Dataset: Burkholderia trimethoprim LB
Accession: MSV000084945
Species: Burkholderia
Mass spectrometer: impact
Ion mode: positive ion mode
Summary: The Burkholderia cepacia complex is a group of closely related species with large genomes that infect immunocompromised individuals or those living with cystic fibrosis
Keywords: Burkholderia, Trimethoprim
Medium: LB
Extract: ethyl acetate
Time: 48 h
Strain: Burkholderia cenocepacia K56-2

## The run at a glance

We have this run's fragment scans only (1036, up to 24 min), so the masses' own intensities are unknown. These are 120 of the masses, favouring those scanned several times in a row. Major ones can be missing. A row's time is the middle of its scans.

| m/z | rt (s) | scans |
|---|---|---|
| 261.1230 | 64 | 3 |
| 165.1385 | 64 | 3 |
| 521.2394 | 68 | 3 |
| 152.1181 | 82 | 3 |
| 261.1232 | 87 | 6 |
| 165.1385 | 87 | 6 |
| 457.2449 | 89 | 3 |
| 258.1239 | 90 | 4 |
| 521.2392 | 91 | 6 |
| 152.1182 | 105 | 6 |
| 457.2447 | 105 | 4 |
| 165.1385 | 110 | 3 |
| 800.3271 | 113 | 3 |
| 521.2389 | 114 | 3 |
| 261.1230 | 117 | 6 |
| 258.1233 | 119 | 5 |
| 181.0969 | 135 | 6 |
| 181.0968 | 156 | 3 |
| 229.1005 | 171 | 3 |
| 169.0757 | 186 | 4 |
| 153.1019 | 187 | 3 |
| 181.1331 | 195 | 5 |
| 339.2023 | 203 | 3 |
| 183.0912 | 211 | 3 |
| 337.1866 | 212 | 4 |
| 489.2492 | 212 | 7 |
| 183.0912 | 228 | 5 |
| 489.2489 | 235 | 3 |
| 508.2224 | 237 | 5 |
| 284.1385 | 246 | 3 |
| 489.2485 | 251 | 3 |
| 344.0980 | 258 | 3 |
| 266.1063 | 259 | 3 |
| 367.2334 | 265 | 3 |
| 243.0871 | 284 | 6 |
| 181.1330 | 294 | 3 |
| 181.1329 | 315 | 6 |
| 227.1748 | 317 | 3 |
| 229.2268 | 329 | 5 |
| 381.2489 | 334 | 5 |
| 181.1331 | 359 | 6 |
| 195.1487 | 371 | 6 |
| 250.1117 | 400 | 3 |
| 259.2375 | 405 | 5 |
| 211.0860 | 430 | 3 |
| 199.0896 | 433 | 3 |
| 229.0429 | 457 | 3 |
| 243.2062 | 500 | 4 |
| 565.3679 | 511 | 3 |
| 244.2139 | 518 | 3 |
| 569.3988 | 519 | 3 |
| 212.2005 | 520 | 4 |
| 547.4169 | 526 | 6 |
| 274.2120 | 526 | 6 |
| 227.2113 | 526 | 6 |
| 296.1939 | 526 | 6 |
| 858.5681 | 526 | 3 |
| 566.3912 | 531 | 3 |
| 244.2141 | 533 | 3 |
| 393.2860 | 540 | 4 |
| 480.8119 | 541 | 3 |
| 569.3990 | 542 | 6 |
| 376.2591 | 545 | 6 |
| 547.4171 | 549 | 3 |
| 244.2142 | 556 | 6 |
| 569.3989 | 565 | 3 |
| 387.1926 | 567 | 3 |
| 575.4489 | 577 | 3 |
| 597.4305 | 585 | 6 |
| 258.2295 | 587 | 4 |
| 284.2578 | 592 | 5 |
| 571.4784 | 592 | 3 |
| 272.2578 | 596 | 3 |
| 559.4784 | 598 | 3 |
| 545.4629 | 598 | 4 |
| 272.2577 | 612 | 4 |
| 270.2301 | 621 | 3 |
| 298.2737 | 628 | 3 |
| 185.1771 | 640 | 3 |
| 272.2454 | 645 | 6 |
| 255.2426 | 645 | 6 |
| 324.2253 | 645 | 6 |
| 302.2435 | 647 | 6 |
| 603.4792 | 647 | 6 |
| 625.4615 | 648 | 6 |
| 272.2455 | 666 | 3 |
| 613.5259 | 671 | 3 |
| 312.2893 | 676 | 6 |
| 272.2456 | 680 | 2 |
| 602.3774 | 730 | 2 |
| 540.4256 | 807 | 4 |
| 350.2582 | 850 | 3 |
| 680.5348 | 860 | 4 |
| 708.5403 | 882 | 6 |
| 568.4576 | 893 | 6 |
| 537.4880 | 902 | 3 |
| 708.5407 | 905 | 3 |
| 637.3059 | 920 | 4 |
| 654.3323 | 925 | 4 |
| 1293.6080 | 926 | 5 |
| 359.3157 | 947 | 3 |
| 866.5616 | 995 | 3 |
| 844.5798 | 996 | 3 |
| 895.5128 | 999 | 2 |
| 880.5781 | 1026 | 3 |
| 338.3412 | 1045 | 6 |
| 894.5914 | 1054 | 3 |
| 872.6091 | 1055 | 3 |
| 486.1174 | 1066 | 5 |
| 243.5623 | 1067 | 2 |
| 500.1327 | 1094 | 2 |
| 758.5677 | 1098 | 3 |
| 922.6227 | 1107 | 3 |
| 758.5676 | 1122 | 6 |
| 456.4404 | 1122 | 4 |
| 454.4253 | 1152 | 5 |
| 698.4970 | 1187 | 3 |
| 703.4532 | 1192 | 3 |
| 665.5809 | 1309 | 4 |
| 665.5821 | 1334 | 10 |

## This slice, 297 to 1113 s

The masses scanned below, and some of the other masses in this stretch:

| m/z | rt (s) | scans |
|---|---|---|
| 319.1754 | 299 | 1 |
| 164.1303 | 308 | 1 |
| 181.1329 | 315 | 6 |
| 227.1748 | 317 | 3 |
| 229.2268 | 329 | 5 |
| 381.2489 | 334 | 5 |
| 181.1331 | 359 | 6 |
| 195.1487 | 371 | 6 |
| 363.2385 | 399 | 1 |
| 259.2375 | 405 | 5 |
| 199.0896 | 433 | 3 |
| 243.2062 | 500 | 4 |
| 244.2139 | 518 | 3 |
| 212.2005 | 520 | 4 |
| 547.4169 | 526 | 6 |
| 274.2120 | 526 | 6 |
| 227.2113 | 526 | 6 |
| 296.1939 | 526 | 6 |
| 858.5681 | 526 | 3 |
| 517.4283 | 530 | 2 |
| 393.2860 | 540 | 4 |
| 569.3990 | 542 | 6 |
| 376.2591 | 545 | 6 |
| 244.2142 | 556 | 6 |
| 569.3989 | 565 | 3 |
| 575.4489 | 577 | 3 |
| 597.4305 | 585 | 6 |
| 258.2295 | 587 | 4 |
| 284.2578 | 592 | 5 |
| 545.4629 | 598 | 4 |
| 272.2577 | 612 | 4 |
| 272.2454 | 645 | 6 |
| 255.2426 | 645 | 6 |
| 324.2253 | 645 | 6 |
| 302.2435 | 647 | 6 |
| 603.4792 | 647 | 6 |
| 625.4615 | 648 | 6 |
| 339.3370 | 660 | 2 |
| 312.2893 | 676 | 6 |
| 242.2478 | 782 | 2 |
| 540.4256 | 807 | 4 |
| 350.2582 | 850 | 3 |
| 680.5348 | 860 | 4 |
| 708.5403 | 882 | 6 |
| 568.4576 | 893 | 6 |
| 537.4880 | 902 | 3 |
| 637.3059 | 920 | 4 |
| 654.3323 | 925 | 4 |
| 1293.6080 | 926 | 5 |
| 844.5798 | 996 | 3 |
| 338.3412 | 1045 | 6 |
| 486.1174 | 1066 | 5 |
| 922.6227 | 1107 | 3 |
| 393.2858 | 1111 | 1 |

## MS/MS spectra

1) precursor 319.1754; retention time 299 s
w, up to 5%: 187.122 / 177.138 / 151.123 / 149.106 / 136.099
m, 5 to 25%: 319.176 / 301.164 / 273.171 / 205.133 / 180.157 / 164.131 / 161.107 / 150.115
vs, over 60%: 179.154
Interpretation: Ion C16H23N4O3+, likely [M+H]+ of C16H22N4O3; structure open.
Assigned peaks:
- 149.106 C9H13N2+
- 151.123 C9H15N2+
- 161.107 C10H13N2+
- 164.131 C10H16N2+•
- 177.138 C11H17N2+
- 179.154 C11H19N2+
- 205.133 C12H17N2O+
- 273.171 C15H21N4O+ loss of CH2O2
- 301.164 C16H21N4O2+ loss of H2O
- 319.176 C16H23N4O3+ precursor

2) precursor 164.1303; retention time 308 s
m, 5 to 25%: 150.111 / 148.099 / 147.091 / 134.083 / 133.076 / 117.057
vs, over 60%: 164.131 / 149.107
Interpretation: Small ions: 149.107 C9H13N2+. No formula scored well. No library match.

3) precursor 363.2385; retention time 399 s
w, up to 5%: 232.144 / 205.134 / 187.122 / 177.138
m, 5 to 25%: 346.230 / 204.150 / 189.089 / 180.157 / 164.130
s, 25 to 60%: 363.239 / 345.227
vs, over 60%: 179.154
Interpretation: Ion formula probably C19H31N4O3+.
Assigned peaks:
- 164.130 C10H16N2+•
- 177.138 C11H17N2+
- 179.154 C11H19N2+
- 204.150 C12H18N3+
- 205.134 C12H17N2O+
- 232.144 C13H18N3O+
- 345.227 C19H29N4O2+ loss of H2O
- 363.239 C19H31N4O3+ precursor

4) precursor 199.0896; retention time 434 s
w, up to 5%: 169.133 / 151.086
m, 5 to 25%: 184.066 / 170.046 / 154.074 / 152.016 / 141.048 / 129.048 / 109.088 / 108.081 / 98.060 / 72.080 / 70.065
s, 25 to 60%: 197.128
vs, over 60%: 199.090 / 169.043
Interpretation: Ion C9H15N2OS+, likely [M+H]+ of C9H14N2OS; structure open.
Assigned peaks:
- 70.065 C4H8N+
- 72.080 C4H10N+
- 98.060 C5H8NO+
- 108.081 C7H10N+ loss of C2H5NOS
- 129.048 C5H9N2S+ loss of C4H6O
- 141.048 C6H9N2S+ loss of C3H6O
- 151.086 C8H11N2O+ loss of CH4S
- 169.043 C7H9N2OS+ loss of C2H6
- 184.066 C8H12N2OS+•
- 199.090 C9H15N2OS+ precursor

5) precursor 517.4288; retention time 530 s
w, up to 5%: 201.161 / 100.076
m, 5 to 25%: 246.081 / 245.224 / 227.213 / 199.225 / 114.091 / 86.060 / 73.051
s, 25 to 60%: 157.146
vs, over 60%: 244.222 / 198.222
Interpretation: Small ions: 114.091 C6H12NO+, 86.060 C4H8NO+. No formula scored well. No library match.

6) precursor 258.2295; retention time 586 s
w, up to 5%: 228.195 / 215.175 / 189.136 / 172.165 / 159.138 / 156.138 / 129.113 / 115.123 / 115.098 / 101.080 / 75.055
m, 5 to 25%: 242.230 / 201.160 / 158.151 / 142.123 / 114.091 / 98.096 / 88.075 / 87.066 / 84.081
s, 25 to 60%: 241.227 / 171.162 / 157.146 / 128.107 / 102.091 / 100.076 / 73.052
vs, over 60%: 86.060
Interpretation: No formula scored well. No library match.

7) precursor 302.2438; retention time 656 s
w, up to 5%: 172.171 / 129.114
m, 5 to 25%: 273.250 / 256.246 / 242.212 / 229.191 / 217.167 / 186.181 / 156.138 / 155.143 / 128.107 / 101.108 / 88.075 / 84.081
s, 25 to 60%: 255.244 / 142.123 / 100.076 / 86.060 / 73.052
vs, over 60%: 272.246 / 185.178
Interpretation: Level 3: related to the [M+H]+ ion of Fragin, CCCCCCCC(=O)NCC(C(C)C)[N+]([O-])=NO, with +C2H4 (+28.0313 Da). Ion C15H32N3O3+, neutral C15H31N3O3. Likely change: C2H4 more (chain two carbons longer, or two methyls).
Assigned peaks:
- 84.081 C5H10N+
- 86.060 C4H8NO+
- 88.075 C4H10NO+
- 100.076 C5H10NO+
- 101.108 C5H13N2+
- 128.107 C7H14NO+
- 142.123 C8H16NO+
- 155.143 C10H19O+
- 156.138 C9H18NO+
- 229.191 C12H25N2O2+ loss of C3H7NO
- 242.212 C14H28NO2+ loss of CH4N2O

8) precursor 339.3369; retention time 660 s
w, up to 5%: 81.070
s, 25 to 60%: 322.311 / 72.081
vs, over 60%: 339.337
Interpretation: Ion formula C21H43N2O+; adduct and structure open.
Assigned peaks:
- 72.081 C4H10N+
- 81.070 C6H9+
- 322.311 C21H40NO+ loss of NH3
- 339.337 C21H43N2O+ precursor

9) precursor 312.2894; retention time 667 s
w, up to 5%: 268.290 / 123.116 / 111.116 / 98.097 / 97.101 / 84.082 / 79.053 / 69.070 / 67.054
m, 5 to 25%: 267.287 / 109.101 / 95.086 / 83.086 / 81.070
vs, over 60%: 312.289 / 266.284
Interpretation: Ion formula C19H38NO2+; adduct and structure open. Class: Carboxylic acids and derivatives.
Assigned peaks:
- 81.070 C6H9+
- 83.086 C6H11+
- 95.086 C7H11+
- 97.101 C7H13+
- 109.101 C8H13+
- 266.284 C18H36N+ loss of CH2O2
- 312.289 C19H38NO2+ precursor

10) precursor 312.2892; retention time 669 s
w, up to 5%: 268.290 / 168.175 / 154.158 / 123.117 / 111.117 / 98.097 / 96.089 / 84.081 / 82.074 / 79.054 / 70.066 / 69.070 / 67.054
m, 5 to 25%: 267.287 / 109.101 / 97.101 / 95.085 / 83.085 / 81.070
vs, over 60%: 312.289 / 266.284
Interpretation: Ion formula C19H38NO2+; adduct and structure open. Class: Carboxylic acids and derivatives.
Assigned peaks:
- 69.070 C5H9+
- 81.070 C6H9+
- 83.085 C6H11+
- 95.085 C7H11+
- 97.101 C7H13+
- 109.101 C8H13+
- 266.284 C18H36N+ loss of CH2O2
- 312.289 C19H38NO2+ precursor

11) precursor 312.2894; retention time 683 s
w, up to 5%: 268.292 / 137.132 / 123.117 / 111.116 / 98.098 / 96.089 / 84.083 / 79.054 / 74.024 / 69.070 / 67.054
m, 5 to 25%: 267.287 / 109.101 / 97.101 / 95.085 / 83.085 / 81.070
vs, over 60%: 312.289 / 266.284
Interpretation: Ion C19H38NO2+, likely [M+H]+ of C19H37NO2; structure open. Class: Carboxylic acids and derivatives.
Assigned peaks:
- 69.070 C5H9+
- 81.070 C6H9+
- 83.085 C6H11+
- 95.085 C7H11+
- 97.101 C7H13+
- 109.101 C8H13+
- 266.284 C18H36N+ loss of CH2O2
- 312.289 C19H38NO2+ precursor

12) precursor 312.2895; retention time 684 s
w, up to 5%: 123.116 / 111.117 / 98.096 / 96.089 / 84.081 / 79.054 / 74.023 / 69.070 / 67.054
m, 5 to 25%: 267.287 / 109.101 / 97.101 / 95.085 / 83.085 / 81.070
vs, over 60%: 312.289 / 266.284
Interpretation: Ion C19H38NO2+, likely [M+H]+ of C19H37NO2; structure open. Class: Carboxylic acids and derivatives.
Assigned peaks:
- 69.070 C5H9+
- 81.070 C6H9+
- 83.085 C6H11+
- 95.085 C7H11+
- 97.101 C7H13+
- 109.101 C8H13+
- 266.284 C18H36N+ loss of CH2O2
- 312.289 C19H38NO2+ precursor

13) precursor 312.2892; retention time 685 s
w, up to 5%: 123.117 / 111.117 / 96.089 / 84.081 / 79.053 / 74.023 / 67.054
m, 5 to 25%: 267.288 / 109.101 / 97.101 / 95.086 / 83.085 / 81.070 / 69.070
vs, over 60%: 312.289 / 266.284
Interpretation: Ion C19H38NO2+, likely [M+H]+ of C19H37NO2; structure open. Class: Carboxylic acids and derivatives.
Assigned peaks:
- 69.070 C5H9+
- 81.070 C6H9+
- 83.085 C6H11+
- 95.086 C7H11+
- 97.101 C7H13+
- 109.101 C8H13+
- 266.284 C18H36N+ loss of CH2O2
- 312.289 C19H38NO2+ precursor

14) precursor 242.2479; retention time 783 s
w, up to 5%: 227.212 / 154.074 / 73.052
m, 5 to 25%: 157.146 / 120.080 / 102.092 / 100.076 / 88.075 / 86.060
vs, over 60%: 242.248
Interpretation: Ion C15H32NO+, likely [M+H]+ of C15H31NO; structure open. Class: Fatty Acyls.
Assigned peaks:
- 86.060 C4H8NO+
- 88.075 C4H10NO+
- 100.076 C5H10NO+
- 102.092 C5H12NO+
- 242.248 C15H32NO+ precursor

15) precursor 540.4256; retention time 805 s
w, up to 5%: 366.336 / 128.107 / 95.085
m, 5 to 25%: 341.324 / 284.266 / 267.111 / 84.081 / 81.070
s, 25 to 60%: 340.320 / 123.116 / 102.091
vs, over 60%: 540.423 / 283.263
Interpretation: Ion C31H58NO6+, likely [M+H]+ of C31H57NO6; structure open. Class: Fatty Acyls.
Ranked candidates for C31H57NO6 [M+H]+:
- CCCCCCCCCCCCCCCC(=O)OCCN1C(C)(C)CC(OC(=O)CCC(=O)O)CC1(C)C (in silico) 0.23
- none of these 0.77
Assigned peaks:
- 81.070 C6H9+
- 84.081 C5H10N+
- 95.085 C7H11+
- 102.091 C5H12NO+
- 123.116 C9H15+
- 128.107 C7H14NO+
- 283.263 C18H35O2+
- 340.320 C21H42NO2+
- 366.336 C23H44NO2+
- 540.423 C31H58NO6+ precursor

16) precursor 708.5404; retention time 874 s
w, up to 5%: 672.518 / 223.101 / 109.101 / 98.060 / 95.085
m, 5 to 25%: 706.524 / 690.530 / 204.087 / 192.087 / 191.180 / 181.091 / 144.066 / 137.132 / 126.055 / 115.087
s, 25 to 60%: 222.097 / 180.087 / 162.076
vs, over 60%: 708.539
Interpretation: Bacteriohopanetetrol carbapseudopentose ether, C41H73NO8, [M+H]+, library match (level 2). SMILES CC(CCC(O)C(O)C(O)COC1C(N)C(O)C(O)C1(O)CO)C1CCC2(C)C1CCC1(C)C2CCC2C3(C)CCCC(C)(C)C3CCC21C. (Lipids and lipid-like molecules / Prenol lipids).
Assigned peaks:
- 95.085 C7H11+
- 109.101 C8H13+
- 126.055 C6H8NO2+
- 137.132 C10H17+
- 144.066 C6H10NO3+
- 162.076 C6H12NO4+ (*C1C(N)C(O)C(O)C1(O)CO)
- 180.087 C6H14NO5+ (*OC1C(N)C(O)C(O)C1(O)CO)
- 191.180 C14H23+
- 204.087 C8H14NO5+
- 222.097 C8H16NO6+ (*C(O)COC1C(N)C(O)C(O)C1(O)CO)
- 690.530 C41H72NO7+ loss of H2O
- 708.539 C41H74NO8+ precursor

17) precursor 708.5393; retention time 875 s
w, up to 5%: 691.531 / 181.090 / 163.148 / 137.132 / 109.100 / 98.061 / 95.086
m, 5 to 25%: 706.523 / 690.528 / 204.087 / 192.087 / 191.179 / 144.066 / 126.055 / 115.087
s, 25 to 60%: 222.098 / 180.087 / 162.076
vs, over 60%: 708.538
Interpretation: Bacteriohopanetetrol carbapseudopentose ether, C41H73NO8, [M+H]+, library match (level 2). SMILES C1(O)C(O)C(N)C(OCC(O)C(O)C(O)CCC(C)C2CCC3(C)C2CCC2(C)C3CCC3C4(C)CCCC(C)(C)C4CCC32C)C1(O)CO. Class: Lipids and lipid-like molecules / Prenol lipids.
Assigned peaks:
- 95.086 C7H11+
- 109.100 C8H13+
- 126.055 C6H8NO2+
- 137.132 C10H17+
- 144.066 C6H10NO3+
- 162.076 C6H12NO4+ (*C1C(N)C(O)C(O)C1(O)CO)
- 163.148 C12H19+
- 180.087 C6H14NO5+ (*OC1C(N)C(O)C(O)C1(O)CO)
- 191.179 C14H23+
- 204.087 C8H14NO5+
- 222.098 C8H16NO6+ (*C(O)COC1C(N)C(O)C(O)C1(O)CO)
- 690.528 C41H72NO7+ loss of H2O
- 708.538 C41H74NO8+ precursor

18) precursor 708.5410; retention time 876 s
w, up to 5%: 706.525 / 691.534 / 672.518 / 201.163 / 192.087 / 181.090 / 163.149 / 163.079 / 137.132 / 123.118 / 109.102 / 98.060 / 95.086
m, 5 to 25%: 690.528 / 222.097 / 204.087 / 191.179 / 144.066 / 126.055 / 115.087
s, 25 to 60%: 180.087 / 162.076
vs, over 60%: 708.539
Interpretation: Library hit: Bacteriohopanetetrol carbapseudopentose ether; C41H73NO8; [M+H]+; CC(CCC(O)C(O)C(O)COC1C(N)C(O)C(O)C1(O)CO)C1CCC2(C)C1CCC1(C)C2CCC2C3(C)CCCC(C)(C)C3CCC21C. Belongs to Lipids and lipid-like molecules > Prenol lipids.
Assigned peaks:
- 95.086 C7H11+
- 109.102 C8H13+
- 123.118 C9H15+
- 126.055 C6H8NO2+
- 137.132 C10H17+
- 144.066 C6H10NO3+
- 162.076 C6H12NO4+ (*C1C(N)C(O)C(O)C1(O)CO)
- 180.087 C6H14NO5+ (*OC1C(N)C(O)C(O)C1(O)CO)
- 191.179 C14H23+
- 204.087 C8H14NO5+
- 222.097 C8H16NO6+ (*C(O)COC1C(N)C(O)C(O)C1(O)CO)
- 690.528 C41H72NO7+ loss of H2O
- 708.539 C41H74NO8+ precursor

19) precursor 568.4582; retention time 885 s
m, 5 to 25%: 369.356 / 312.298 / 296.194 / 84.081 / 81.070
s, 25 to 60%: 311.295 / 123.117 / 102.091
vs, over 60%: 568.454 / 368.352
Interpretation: Ion C33H62NO6+, likely [M+H]+ of C33H61NO6; structure open. Class: Fatty Acyls.
Ranked candidates for C33H61NO6 [M+H]+:
- CCCCCCCCCCCCCCCCCC(=O)OCCN1C(C)(C)CC(OC(=O)CCC(=O)O)CC1(C)C (in silico) 0.22
- none of these 0.78
Assigned peaks:
- 81.070 C6H9+
- 84.081 C5H10N+
- 102.091 C5H12NO+
- 123.117 C9H15+
- 311.295 C20H39O2+
- 368.352 C23H46NO2+
- 568.454 C33H62NO6+ precursor

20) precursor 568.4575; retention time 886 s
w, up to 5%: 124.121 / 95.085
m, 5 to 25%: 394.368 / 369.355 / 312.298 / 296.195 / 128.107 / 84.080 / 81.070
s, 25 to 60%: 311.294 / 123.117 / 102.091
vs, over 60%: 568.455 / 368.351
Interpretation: Ion C33H62NO6+, likely [M+H]+ of C33H61NO6; structure open. Class: Fatty Acyls.
Ranked candidates for C33H61NO6 [M+H]+:
- CCCCCCCCCCCCCCCCCC(=O)OCCN1C(C)(C)CC(OC(=O)CCC(=O)O)CC1(C)C (in silico) 0.22
- none of these 0.78
Assigned peaks:
- 81.070 C6H9+
- 84.080 C5H10N+
- 95.085 C7H11+
- 102.091 C5H12NO+
- 123.117 C9H15+
- 128.107 C7H14NO+
- 311.294 C20H39O2+
- 368.351 C23H46NO2+
- 394.368 C25H48NO2+
- 568.455 C33H62NO6+ precursor

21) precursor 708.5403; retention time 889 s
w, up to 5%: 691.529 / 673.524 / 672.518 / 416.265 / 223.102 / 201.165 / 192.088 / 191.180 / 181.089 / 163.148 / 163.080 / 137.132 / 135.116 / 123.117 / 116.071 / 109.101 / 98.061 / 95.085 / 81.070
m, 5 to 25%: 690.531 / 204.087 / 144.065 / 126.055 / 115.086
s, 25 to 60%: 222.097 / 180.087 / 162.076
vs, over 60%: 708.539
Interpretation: [M+H]+ of Bacteriohopanetetrol carbapseudopentose ether (C41H73NO8); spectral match. C1(O)C(N)C(OCC(O)C(O)C(O)CCC(C)C2CCC3(C)C2CCC2(C)C3CCC3C4(C)CCCC(C)(C)C4CCC32C)C(O)(CO)C1O. Compound class: Prenol lipids.
Assigned peaks:
- 81.070 C6H9+
- 95.085 C7H11+
- 109.101 C8H13+
- 116.071 C5H10NO2+
- 123.117 C9H15+
- 126.055 C6H8NO2+
- 137.132 C10H17+
- 144.065 C6H10NO3+
- 162.076 C6H12NO4+ (*C1C(N)C(O)C(O)C1(O)CO)
- 163.148 C12H19+
- 180.087 C6H14NO5+ (*OC1C(N)C(O)C(O)C1(O)CO)
- 191.180 C14H23+
- 204.087 C8H14NO5+
- 222.097 C8H16NO6+ (*C(O)COC1C(N)C(O)C(O)C1(O)CO)
- 690.531 C41H72NO7+ loss of H2O
- 708.539 C41H74NO8+ precursor

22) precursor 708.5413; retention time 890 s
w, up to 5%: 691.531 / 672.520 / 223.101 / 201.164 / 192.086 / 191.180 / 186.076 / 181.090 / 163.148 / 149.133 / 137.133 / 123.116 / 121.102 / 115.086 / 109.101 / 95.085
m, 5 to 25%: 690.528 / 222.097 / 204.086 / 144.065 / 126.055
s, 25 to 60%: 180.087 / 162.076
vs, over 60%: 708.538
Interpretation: Putatively Bacteriohopanetetrol carbapseudopentose ether (C41H73NO8, [M+H]+): CC(CCC(O)C(O)C(O)COC1C(N)C(O)C(O)C1(O)CO)C1CCC2(C)C1CCC1(C)C2CCC2C3(C)CCCC(C)(C)C3CCC21C. Class: Lipids and lipid-like molecules / Prenol lipids.
Assigned peaks:
- 95.085 C7H11+
- 109.101 C8H13+
- 123.116 C9H15+
- 126.055 C6H8NO2+
- 137.133 C10H17+
- 144.065 C6H10NO3+
- 149.133 C11H17+
- 162.076 C6H12NO4+ (*C1C(N)C(O)C(O)C1(O)CO)
- 163.148 C12H19+
- 180.087 C6H14NO5+ (*OC1C(N)C(O)C(O)C1(O)CO)
- 191.180 C14H23+
- 204.086 C8H14NO5+
- 222.097 C8H16NO6+ (*C(O)COC1C(N)C(O)C(O)C1(O)CO)
- 690.528 C41H72NO7+ loss of H2O
- 708.538 C41H74NO8+ precursor

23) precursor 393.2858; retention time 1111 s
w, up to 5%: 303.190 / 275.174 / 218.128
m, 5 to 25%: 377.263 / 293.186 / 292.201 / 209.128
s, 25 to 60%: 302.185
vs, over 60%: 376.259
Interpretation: Tentatively CC(C)(C)C(=O)Nc1cc(NC(=O)C(C)(C)C)cc(NC(=O)C(C)(C)C)c1 or a related isomer (C21H33N3O3, [M+NH4]+). Class: Benzene and substituted derivatives.
Ranked candidates for C21H33N3O3 [M+NH4]+:
- CC(C)(C)C(=O)Nc1cc(NC(=O)C(C)(C)C)cc(NC(=O)C(C)(C)C)c1 0.39
- N-[3,5-bis(2-methylbutanoylamino)phenyl]-2-methylbutanamide, CCC(C)C(=O)Nc1cc(NC(=O)C(C)CC)cc(NC(=O)C(C)CC)c1 0.05
- none of these 0.56
Assigned peaks:
- 209.128 C11H17N2O2+
- 292.201 C16H26N3O2+
- 293.186 C16H25N2O3+
- 376.259 C21H34N3O3+ loss of NH3

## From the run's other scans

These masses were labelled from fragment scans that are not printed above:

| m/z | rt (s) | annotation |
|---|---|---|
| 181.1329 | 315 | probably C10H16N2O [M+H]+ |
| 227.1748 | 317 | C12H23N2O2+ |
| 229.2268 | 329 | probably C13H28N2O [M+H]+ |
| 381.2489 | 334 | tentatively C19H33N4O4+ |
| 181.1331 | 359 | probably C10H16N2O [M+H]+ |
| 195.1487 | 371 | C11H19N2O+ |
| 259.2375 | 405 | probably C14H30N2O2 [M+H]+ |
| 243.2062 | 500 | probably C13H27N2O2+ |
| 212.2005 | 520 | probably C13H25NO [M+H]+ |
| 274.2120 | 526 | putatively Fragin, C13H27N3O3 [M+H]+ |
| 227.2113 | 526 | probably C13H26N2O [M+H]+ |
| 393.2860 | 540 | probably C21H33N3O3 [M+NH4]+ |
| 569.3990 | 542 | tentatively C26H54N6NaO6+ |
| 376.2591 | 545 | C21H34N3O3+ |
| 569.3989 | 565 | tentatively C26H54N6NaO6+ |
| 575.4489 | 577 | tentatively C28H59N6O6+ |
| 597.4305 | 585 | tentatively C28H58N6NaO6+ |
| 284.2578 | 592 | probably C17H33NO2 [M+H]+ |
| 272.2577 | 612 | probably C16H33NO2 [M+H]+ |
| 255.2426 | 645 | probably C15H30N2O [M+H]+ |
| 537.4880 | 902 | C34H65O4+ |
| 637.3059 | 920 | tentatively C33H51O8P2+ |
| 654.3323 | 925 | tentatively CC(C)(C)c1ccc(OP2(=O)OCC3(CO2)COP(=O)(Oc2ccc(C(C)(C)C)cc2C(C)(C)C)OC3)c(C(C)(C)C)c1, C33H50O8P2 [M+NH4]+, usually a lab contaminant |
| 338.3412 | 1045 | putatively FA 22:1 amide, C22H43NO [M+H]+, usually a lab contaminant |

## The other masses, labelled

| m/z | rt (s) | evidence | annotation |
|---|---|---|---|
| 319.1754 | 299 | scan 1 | probably C16H22N4O3 [M+H]+ |
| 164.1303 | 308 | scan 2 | no label |
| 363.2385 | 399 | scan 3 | tentatively C19H31N4O3+ |
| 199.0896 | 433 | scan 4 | probably C9H14N2OS [M+H]+ |
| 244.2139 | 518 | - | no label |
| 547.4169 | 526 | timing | probably [2M+H]+ of the molecule that gives 274.2120 (putatively Fragin) |
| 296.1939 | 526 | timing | probably [M+Na]+ of the molecule that gives 274.2120 (putatively Fragin) |
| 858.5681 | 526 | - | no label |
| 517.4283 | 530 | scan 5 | no label |
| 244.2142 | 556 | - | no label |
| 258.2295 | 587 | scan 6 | no label |
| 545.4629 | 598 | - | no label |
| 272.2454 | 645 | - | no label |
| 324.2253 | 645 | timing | probably [M+Na]+ of the molecule that gives 302.2435 (C15H31N3O3) |
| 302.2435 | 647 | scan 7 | probably C15H31N3O3 [M+H]+ |
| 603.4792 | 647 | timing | probably [2M+H]+ of the molecule that gives 302.2435 (C15H31N3O3) |
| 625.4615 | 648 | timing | probably [2M+Na]+ of the molecule that gives 302.2435 (C15H31N3O3) |
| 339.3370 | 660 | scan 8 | C21H43N2O+ |
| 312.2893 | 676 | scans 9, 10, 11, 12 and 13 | probably C19H37NO2 [M+H]+ |
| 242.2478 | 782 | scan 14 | probably C15H31NO [M+H]+ |
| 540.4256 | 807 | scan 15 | probably C31H57NO6 [M+H]+ |
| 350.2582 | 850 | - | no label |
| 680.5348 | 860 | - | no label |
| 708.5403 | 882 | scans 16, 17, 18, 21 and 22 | putatively Bacteriohopanetetrol carbapseudopentose ether, C41H73NO8 [M+H]+ |
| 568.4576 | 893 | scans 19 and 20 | probably C33H61NO6 [M+H]+ |
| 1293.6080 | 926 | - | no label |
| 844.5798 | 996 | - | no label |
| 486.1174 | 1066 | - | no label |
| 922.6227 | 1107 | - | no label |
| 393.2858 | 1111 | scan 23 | tentatively CC(C)(C)C(=O)Nc1cc(NC(=O)C(C)(C)C)cc(NC(=O)C(C)(C)C)c1 or an isomer, C21H33N3O3 [M+NH4]+, usually a lab contaminant |

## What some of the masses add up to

- At 526 s, 3 masses probably come from one molecule, putatively Fragin (C13H27N3O3): 274.2120 [M+H]+, 296.1939 [M+Na]+ and 547.4169 [2M+H]+.
- At 647 s, 4 masses probably come from one molecule, C15H31N3O3: 302.2435 [M+H]+, 324.2253 [M+Na]+, 603.4792 [2M+H]+ and 625.4615 [2M+Na]+.